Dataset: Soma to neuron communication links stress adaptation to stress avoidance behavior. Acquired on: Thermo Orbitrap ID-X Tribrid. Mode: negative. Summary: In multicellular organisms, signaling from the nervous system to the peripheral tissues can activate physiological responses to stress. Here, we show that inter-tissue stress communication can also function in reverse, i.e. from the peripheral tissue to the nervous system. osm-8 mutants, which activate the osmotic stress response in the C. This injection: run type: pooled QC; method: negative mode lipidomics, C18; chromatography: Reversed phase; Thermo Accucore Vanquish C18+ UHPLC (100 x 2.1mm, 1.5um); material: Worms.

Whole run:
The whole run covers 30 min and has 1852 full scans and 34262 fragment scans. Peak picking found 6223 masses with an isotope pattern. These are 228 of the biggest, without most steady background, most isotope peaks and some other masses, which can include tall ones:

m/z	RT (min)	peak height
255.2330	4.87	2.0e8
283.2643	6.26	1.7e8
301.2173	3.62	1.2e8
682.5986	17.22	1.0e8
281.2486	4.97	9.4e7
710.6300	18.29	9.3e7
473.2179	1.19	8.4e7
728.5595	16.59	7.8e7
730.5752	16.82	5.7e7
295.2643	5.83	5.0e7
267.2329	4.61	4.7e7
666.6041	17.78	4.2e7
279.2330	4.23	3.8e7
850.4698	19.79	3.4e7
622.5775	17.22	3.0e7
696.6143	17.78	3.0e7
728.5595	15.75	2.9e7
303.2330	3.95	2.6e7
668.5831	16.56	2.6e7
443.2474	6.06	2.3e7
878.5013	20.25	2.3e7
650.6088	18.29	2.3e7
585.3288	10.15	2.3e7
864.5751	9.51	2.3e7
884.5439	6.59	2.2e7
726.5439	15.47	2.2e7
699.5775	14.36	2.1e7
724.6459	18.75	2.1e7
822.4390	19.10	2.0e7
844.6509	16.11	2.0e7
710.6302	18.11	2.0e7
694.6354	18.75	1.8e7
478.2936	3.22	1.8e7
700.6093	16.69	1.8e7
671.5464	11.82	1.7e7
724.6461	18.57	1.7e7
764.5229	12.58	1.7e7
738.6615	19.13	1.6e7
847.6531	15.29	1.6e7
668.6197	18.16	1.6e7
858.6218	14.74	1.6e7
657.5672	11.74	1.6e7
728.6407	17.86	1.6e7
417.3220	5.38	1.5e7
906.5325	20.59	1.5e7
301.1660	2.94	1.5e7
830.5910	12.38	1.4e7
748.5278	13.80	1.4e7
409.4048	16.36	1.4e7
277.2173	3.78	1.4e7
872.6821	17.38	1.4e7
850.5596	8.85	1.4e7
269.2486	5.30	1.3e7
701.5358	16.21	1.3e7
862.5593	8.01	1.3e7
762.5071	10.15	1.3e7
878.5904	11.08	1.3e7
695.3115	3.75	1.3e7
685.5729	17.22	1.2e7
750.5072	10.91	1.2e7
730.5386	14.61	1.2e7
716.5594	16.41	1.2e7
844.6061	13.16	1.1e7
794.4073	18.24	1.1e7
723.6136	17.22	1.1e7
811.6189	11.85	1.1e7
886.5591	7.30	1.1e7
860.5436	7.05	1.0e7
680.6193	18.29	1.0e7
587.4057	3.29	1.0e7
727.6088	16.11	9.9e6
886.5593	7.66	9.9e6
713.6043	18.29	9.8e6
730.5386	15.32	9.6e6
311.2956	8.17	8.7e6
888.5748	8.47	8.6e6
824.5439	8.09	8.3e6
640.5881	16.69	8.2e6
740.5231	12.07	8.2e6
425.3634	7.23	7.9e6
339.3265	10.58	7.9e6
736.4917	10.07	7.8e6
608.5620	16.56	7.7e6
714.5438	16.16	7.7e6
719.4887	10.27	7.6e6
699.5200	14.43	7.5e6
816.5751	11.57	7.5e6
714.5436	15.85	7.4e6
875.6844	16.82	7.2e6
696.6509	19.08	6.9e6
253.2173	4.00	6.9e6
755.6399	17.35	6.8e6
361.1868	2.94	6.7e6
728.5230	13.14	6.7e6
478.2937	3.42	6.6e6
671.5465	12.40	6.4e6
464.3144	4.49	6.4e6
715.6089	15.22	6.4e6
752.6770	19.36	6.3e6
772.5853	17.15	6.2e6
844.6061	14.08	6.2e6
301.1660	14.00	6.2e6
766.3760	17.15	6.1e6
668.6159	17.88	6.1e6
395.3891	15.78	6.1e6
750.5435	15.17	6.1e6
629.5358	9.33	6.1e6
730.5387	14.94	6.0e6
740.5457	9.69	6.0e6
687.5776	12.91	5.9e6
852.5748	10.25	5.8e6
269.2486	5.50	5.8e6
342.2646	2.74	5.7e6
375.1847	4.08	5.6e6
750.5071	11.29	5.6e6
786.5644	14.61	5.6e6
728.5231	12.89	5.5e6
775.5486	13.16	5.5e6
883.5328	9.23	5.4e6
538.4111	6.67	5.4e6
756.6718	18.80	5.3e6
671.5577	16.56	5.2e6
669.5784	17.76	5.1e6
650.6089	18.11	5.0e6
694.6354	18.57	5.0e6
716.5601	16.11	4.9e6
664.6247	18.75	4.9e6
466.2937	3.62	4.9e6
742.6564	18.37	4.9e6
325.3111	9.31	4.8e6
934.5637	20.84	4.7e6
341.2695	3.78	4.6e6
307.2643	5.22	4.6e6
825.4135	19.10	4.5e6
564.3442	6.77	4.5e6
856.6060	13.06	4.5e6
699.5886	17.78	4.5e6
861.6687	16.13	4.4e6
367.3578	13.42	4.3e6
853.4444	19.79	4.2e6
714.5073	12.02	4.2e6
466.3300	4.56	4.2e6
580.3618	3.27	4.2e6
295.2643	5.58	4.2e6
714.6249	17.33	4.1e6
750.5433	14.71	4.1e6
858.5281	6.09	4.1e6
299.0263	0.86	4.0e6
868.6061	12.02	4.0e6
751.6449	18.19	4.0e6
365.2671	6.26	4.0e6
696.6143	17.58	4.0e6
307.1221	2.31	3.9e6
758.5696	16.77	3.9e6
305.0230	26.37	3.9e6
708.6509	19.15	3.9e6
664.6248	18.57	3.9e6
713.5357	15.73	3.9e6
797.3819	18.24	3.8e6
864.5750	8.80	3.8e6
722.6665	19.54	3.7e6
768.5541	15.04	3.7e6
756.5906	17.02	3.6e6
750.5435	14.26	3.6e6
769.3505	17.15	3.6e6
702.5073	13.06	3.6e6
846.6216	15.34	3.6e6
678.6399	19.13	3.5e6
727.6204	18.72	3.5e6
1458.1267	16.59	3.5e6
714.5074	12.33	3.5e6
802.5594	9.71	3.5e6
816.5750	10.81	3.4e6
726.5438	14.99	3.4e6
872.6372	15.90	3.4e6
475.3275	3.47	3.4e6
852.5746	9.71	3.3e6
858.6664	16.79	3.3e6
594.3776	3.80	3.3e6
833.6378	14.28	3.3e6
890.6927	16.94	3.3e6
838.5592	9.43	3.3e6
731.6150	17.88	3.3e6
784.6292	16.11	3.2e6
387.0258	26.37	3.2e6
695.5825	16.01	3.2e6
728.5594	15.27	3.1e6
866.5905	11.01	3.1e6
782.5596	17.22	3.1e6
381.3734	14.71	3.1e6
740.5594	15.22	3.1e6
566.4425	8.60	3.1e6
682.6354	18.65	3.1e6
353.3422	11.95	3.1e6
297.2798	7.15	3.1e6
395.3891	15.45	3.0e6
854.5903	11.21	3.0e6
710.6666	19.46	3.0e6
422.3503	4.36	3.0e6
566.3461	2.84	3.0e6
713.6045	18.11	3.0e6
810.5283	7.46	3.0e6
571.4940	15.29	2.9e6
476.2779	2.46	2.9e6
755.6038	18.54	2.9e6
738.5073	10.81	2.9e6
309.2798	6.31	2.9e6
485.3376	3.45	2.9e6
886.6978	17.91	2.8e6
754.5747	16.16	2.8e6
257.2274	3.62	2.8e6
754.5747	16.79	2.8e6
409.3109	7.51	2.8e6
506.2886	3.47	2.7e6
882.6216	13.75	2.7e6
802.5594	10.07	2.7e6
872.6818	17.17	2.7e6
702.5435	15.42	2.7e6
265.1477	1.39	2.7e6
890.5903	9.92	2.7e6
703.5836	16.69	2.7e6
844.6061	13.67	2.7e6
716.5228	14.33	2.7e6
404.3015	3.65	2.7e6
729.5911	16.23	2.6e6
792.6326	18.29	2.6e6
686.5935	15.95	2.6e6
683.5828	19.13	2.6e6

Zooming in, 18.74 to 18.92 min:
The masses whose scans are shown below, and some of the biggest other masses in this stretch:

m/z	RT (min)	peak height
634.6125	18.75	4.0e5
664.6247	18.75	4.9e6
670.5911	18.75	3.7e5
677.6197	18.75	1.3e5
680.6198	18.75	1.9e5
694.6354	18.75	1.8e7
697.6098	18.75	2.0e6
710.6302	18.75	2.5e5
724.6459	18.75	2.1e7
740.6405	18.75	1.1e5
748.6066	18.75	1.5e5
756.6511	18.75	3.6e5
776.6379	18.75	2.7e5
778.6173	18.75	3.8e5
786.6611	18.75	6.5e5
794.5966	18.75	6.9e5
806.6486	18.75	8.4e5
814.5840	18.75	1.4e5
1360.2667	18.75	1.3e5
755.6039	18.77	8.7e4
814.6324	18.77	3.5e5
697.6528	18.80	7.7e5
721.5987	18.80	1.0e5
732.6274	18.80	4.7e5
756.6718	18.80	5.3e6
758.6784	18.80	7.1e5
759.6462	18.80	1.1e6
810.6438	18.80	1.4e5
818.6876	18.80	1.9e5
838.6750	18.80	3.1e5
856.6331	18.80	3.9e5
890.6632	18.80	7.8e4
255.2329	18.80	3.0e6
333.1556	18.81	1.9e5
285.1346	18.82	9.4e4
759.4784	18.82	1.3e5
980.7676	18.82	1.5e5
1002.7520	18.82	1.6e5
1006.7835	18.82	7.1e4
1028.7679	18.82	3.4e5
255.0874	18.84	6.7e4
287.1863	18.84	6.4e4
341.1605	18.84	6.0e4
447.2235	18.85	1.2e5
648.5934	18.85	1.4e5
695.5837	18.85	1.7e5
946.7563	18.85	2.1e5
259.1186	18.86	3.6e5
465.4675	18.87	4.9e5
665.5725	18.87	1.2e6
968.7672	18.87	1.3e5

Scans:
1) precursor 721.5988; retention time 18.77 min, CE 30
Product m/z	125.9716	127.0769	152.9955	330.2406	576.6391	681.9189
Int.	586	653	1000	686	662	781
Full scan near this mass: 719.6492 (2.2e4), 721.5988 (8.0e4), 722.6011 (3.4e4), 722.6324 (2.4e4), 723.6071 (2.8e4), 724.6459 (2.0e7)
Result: Best ion formula, uncertain: C44H81O7-. This scan alone may not settle the call. Some main peaks are unassigned, so the spectrum may be mixed.

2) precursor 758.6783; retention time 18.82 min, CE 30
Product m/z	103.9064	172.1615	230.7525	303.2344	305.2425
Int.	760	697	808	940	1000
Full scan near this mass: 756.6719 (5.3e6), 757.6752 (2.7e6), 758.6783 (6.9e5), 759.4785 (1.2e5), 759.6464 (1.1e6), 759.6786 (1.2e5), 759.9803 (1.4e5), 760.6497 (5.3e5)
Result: Best ion formula, uncertain: C45H90NO7-. What was isolated is the M+2 isotope of that ion.

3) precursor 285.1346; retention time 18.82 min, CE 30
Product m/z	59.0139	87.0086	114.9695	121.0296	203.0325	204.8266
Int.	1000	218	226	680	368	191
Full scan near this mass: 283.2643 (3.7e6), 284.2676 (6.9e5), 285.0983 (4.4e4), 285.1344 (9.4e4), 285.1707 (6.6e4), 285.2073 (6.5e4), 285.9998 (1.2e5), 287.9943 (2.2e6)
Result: Best ion formula, uncertain: C14H21O6-. The spectrum may be mixed.
Assigned peaks: 59.0139: C2H3O2-; 87.0086: C3H3O3-; 121.0296: C7H5O2-

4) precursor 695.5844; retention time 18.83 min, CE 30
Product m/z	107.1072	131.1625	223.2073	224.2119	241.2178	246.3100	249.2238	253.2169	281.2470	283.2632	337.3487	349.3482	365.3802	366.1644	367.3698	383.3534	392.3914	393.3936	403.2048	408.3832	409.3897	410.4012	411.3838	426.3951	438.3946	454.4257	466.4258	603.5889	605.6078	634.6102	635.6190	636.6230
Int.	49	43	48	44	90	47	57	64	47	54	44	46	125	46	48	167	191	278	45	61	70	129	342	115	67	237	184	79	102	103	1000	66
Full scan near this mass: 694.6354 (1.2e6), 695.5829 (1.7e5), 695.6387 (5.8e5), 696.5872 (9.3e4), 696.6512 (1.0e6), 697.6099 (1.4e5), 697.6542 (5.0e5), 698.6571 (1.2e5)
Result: Likely inorganic or metal-containing ion. This scan alone may not settle the call. The spectrum may be mixed.

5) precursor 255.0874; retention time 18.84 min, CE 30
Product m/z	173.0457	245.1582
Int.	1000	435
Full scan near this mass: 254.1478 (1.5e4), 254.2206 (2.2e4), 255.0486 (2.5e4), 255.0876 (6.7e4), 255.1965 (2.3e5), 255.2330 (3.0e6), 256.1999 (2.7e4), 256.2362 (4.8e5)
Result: The ion is C12H15O6-. This scan alone may not settle the call. The spectrum may be mixed.
Assigned peaks: 173.0457: C7H9O5- (loss of C5H6O)

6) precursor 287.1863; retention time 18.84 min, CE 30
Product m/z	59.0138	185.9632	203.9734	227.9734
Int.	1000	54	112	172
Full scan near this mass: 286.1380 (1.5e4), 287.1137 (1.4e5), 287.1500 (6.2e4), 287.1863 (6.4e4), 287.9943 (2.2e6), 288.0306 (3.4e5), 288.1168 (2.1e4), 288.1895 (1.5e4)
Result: Best ion formula, uncertain: C15H27O5-. This ion alone may not settle the call. The spectrum may be mixed.
Assigned peaks: 59.0138: C2H3O2-

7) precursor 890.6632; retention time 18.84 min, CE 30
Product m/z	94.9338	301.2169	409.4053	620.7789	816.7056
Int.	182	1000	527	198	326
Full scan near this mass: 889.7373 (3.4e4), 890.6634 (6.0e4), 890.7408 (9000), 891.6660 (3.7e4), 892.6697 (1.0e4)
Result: Best ion formula, uncertain: C52H93NO8P-.
Assigned peaks: 301.2169: C20H29O2-; 409.4053: C27H53O2-

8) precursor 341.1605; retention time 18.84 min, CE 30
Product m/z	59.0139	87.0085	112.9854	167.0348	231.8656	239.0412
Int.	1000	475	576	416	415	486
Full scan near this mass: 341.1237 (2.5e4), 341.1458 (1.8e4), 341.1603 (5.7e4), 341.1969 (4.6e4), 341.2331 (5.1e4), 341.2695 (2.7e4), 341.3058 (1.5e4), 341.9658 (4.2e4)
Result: Best ion formula, uncertain: C17H25O7-. This scan alone may not settle the call. The spectrum may be mixed.
Assigned peaks: 59.0139: C2H3O2-; 87.0085: C3H3O3-; 167.0348: C8H7O4-

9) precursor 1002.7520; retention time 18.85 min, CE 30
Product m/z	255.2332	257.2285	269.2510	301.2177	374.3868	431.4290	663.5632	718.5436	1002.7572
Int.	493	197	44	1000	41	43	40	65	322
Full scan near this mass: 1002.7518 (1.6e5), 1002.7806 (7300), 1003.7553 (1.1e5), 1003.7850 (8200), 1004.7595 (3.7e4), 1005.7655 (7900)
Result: Likely formula C59H106NO9P ([M-H]-, ion C59H105NO9P-). Class: Glycerophospholipids.
Ranked candidates for C59H106NO9P [M-H]-: CCC=CCC=CCC=CCC=CCC=CCCCC(=O)OC(COC(=O)CCCCCCCCCCCCCCC)COP(=O)(O)OCCNC(=O)CCCCCCCCCCCCCCCCC, p=0.20; CCC=CCC=CCC=CCC=CCC=CCCCC(=O)OCC(COP(=O)(O)OCCNC(=O)CCCCCCCCCCCCCCCCC)OC(=O)CCCCCCCCCCCCCCC, p=0.06; something else, p=0.74
Assigned peaks: 255.2332: C16H31O2-; 301.2177: C20H29O2-; 1002.7572: precursor

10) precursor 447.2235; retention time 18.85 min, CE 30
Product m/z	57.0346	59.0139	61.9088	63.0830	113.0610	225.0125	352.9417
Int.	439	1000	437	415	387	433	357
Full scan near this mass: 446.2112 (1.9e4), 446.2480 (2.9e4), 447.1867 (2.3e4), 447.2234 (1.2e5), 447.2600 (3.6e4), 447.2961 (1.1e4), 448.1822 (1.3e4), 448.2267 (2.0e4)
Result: Best ion formula, uncertain: C21H35O10-.
Assigned peaks: 57.0346: C3H5O-; 59.0139: C2H3O2-; 113.0610: C6H9O2-

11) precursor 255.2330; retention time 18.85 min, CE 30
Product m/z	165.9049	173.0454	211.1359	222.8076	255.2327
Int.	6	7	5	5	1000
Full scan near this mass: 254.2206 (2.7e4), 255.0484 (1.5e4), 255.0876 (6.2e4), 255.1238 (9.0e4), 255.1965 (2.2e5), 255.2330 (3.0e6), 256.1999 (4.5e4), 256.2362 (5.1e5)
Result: Best ion formula, uncertain: C16H31O2-. Possibly formed in the source.

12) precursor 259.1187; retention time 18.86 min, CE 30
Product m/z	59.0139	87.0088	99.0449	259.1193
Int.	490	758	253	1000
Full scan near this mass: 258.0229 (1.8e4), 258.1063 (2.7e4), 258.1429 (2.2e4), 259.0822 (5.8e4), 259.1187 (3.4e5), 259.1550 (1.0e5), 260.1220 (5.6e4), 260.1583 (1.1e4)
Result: Likely formula C11H18O4 ([M+HCOO]-, ion C12H19O6-).
Assigned peaks: 59.0139: C2H3O2-; 87.0088: C3H3O3-; 99.0449: C5H7O2-; 259.1193: precursor

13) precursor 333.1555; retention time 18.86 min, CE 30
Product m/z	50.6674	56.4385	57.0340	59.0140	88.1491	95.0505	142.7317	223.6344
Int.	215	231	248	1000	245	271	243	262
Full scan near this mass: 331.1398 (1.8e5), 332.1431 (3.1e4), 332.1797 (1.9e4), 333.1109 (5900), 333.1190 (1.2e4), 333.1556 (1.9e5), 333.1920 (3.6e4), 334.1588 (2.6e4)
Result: Best ion formula, uncertain: C15H25O8-. This scan alone may not settle the call.
Assigned peaks: 57.0340: C3H5O-; 59.0140: C2H3O2-; 95.0505: C6H7O-

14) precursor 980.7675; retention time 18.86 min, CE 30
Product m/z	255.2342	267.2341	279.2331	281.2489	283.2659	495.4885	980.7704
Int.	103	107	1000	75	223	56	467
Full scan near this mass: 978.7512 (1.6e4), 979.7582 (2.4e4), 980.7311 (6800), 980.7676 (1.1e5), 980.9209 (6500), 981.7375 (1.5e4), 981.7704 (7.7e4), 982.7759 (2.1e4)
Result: Best ion formula, uncertain: C57H107NO9P-.
Assigned peaks: 279.2331: C18H31O2-; 281.2489: C18H33O2-; 980.7704: precursor

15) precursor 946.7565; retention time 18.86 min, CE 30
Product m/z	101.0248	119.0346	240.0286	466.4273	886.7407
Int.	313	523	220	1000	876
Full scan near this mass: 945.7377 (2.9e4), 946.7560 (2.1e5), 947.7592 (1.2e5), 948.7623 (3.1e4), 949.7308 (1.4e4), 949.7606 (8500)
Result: Likely the lipid HexCer 45:0;O4 (C51H101NO10, [M+CH3COO]-).
Assigned peaks: 101.0248: C4H5O3-; 119.0346: C4H7O4-; 466.4273: C29H56NO3-

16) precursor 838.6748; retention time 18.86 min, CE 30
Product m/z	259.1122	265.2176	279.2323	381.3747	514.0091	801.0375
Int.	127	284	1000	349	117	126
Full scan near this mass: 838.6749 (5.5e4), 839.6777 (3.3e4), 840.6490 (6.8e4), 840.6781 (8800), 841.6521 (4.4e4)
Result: Best ion formula, uncertain: C47H93NNaO9-. This ion alone may not settle the call.
Assigned peaks: 265.2176: C17H29O2-; 279.2323: C18H31O2-; 381.3747: C25H49O2-

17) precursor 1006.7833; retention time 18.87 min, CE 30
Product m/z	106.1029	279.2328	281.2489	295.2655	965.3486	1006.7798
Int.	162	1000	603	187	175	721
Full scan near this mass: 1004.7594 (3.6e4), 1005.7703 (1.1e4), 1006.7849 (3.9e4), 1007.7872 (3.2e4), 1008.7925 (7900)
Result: Likely formula C59H110NO9P ([M-H]-, ion C59H109NO9P-). Class: Glycerophospholipids.
Ranked candidates for C59H110NO9P [M-H]-: CCCCCCCCC=CCCCCCCCC(=O)OCC(COP(=O)(O)OC(CN)C(=O)CCCCCCCC=CCCCCCCCC)OC(=O)CCCCCCCC=CCCCCCCCC, p=0.09; CCCCCC=CCC=CCCCCCCCC(=O)OC(COC(=O)CCCCCCCCCC=CCCCCCC)COP(=O)(O)OCCNC(=O)CCCCCCCCCCCCCCCCC, p=0.05; CCCCCC=CCC=CCCCCCCCC(=O)OC(COC(=O)CCCCCCCC=CCCCCCCCC)COP(=O)(O)OCCNC(=O)CCCCCCCCCCCCCCCCC, p=0.04; CCCCCC=CCC=CCCCCCCCC(=O)OCC(COP(=O)(O)OCCNC(=O)CCCCCCCCCCCCCCCCC)OC(=O)CCCCCCCC=CCCCCCCCC, p=0.03; CCCCCC=CCC=CCCCCCCCC(=O)OCC(COP(=O)(O)OCCNC(=O)CCCCCCCCCCCCCCCCC)OC(=O)CCCCCCCCCC=CCCCCCC, p=0.03; something else, p=0.76
Assigned peaks: 279.2328: C18H31O2-; 281.2489: C18H33O2-; 1006.7798: precursor

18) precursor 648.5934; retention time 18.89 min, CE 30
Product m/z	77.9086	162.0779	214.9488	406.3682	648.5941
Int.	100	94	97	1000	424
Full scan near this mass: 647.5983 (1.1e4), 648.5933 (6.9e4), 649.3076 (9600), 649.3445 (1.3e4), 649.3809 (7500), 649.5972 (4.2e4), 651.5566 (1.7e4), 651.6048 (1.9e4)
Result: Best ion formula, uncertain: C41H78NO4-.
Assigned peaks: 162.0779: C6H12NO4-; 406.3682: C26H48NO2-; 648.5941: precursor

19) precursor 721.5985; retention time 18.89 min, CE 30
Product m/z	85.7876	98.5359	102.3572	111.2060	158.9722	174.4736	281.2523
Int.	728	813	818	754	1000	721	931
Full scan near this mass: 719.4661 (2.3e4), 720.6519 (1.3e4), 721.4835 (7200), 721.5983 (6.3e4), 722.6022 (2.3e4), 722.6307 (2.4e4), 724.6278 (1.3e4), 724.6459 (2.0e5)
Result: Best ion formula, uncertain: C44H81O7-. This scan alone may not settle the call. Some main peaks are unassigned, so the spectrum may be mixed.

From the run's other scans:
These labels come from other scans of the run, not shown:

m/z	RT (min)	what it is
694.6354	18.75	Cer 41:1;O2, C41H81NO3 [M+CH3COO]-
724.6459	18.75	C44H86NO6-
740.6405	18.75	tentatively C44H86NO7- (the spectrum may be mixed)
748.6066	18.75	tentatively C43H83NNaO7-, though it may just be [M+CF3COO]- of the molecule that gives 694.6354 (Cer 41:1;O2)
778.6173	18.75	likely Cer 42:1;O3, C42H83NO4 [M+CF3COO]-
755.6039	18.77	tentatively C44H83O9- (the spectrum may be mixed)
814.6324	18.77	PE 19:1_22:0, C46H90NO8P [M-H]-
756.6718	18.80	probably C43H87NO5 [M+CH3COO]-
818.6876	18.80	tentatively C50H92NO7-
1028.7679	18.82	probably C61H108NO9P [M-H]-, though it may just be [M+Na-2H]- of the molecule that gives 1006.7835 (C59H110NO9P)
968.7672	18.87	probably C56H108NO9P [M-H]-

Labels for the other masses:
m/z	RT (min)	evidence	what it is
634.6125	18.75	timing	probably [M-H]- of the molecule that gives 694.6354 (Cer 41:1;O2)
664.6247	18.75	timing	probably [M-H]- of the molecule that gives 778.6173 (likely Cer 42:1;O3)
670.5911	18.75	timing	probably [M+Cl]- of the molecule that gives 694.6354 (Cer 41:1;O2)
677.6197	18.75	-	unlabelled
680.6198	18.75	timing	probably [M+HCOO]- of the molecule that gives 694.6354 (Cer 41:1;O2)
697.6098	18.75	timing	probably [M+NO3]- of the molecule that gives 694.6354 (Cer 41:1;O2)
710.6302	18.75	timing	probably [M+HCOO]- of the molecule that gives 778.6173 (likely Cer 42:1;O3)
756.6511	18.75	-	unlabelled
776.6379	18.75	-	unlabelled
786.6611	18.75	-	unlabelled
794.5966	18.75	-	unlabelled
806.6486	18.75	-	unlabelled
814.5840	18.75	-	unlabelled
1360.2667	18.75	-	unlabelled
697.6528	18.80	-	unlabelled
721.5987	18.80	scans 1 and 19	tentatively C44H81O7- (the spectrum may be mixed)
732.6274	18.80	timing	probably [M+Cl]- of the molecule that gives 756.6718 (C43H87NO5)
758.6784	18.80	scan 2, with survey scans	probably an isotope peak of 756.6718
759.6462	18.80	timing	probably [M+NO3]- of the molecule that gives 756.6718 (C43H87NO5)
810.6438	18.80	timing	probably [M+CF3COO]- of the molecule that gives 756.6718 (C43H87NO5)
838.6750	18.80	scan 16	tentatively C47H93NNaO9-
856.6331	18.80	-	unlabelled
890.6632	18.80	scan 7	tentatively C52H93NO8P-
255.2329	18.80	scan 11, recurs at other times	tentatively C16H31O2- (perhaps background, or a peak's tail)
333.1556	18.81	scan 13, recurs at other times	tentatively C15H25O8- (perhaps background, or a peak's tail)
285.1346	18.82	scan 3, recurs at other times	tentatively C14H21O6- (the spectrum may be mixed) (perhaps background, or a peak's tail)
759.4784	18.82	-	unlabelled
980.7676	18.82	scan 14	tentatively C57H107NO9P-
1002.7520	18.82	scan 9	probably C59H106NO9P [M-H]-
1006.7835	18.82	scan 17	probably C59H110NO9P [M-H]-
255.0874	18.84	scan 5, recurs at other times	probably C12H15O6- (the spectrum may be mixed) (perhaps background, or a peak's tail)
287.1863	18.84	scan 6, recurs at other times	tentatively C15H27O5- (the spectrum may be mixed) (perhaps background, or a peak's tail)
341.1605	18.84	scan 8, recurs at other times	tentatively C17H25O7- (the spectrum may be mixed) (perhaps background, or a peak's tail)
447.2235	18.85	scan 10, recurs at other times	tentatively C21H35O10- (perhaps background, or a peak's tail)
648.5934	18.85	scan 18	tentatively C41H78NO4-
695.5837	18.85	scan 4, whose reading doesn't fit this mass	unlabelled
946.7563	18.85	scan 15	likely HexCer 45:0;O4, C51H101NO10 [M+CH3COO]-
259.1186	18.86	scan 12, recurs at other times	probably C11H18O4 [M+HCOO]- (perhaps background, or a peak's tail)
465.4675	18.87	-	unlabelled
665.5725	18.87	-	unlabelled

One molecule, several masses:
- At 18.75 min, 5 masses probably come from one molecule, Cer 41:1;O2 (C41H81NO3): 694.6354 [M+CH3COO]-, 634.6125 [M-H]-, 680.6198 [M+HCOO]-, 670.5911 [M+Cl]- and 697.6098 [M+NO3]-.
- At 18.75 min, 3 masses probably come from one molecule, likely Cer 42:1;O3 (C42H83NO4): 778.6173 [M+CF3COO]-, 664.6247 [M-H]- and 710.6302 [M+HCOO]-.
- At 18.80 min, 4 masses probably come from one molecule, C43H87NO5: 756.6718 [M+CH3COO]-, 732.6274 [M+Cl]-, 759.6462 [M+NO3]- and 810.6438 [M+CF3COO]-.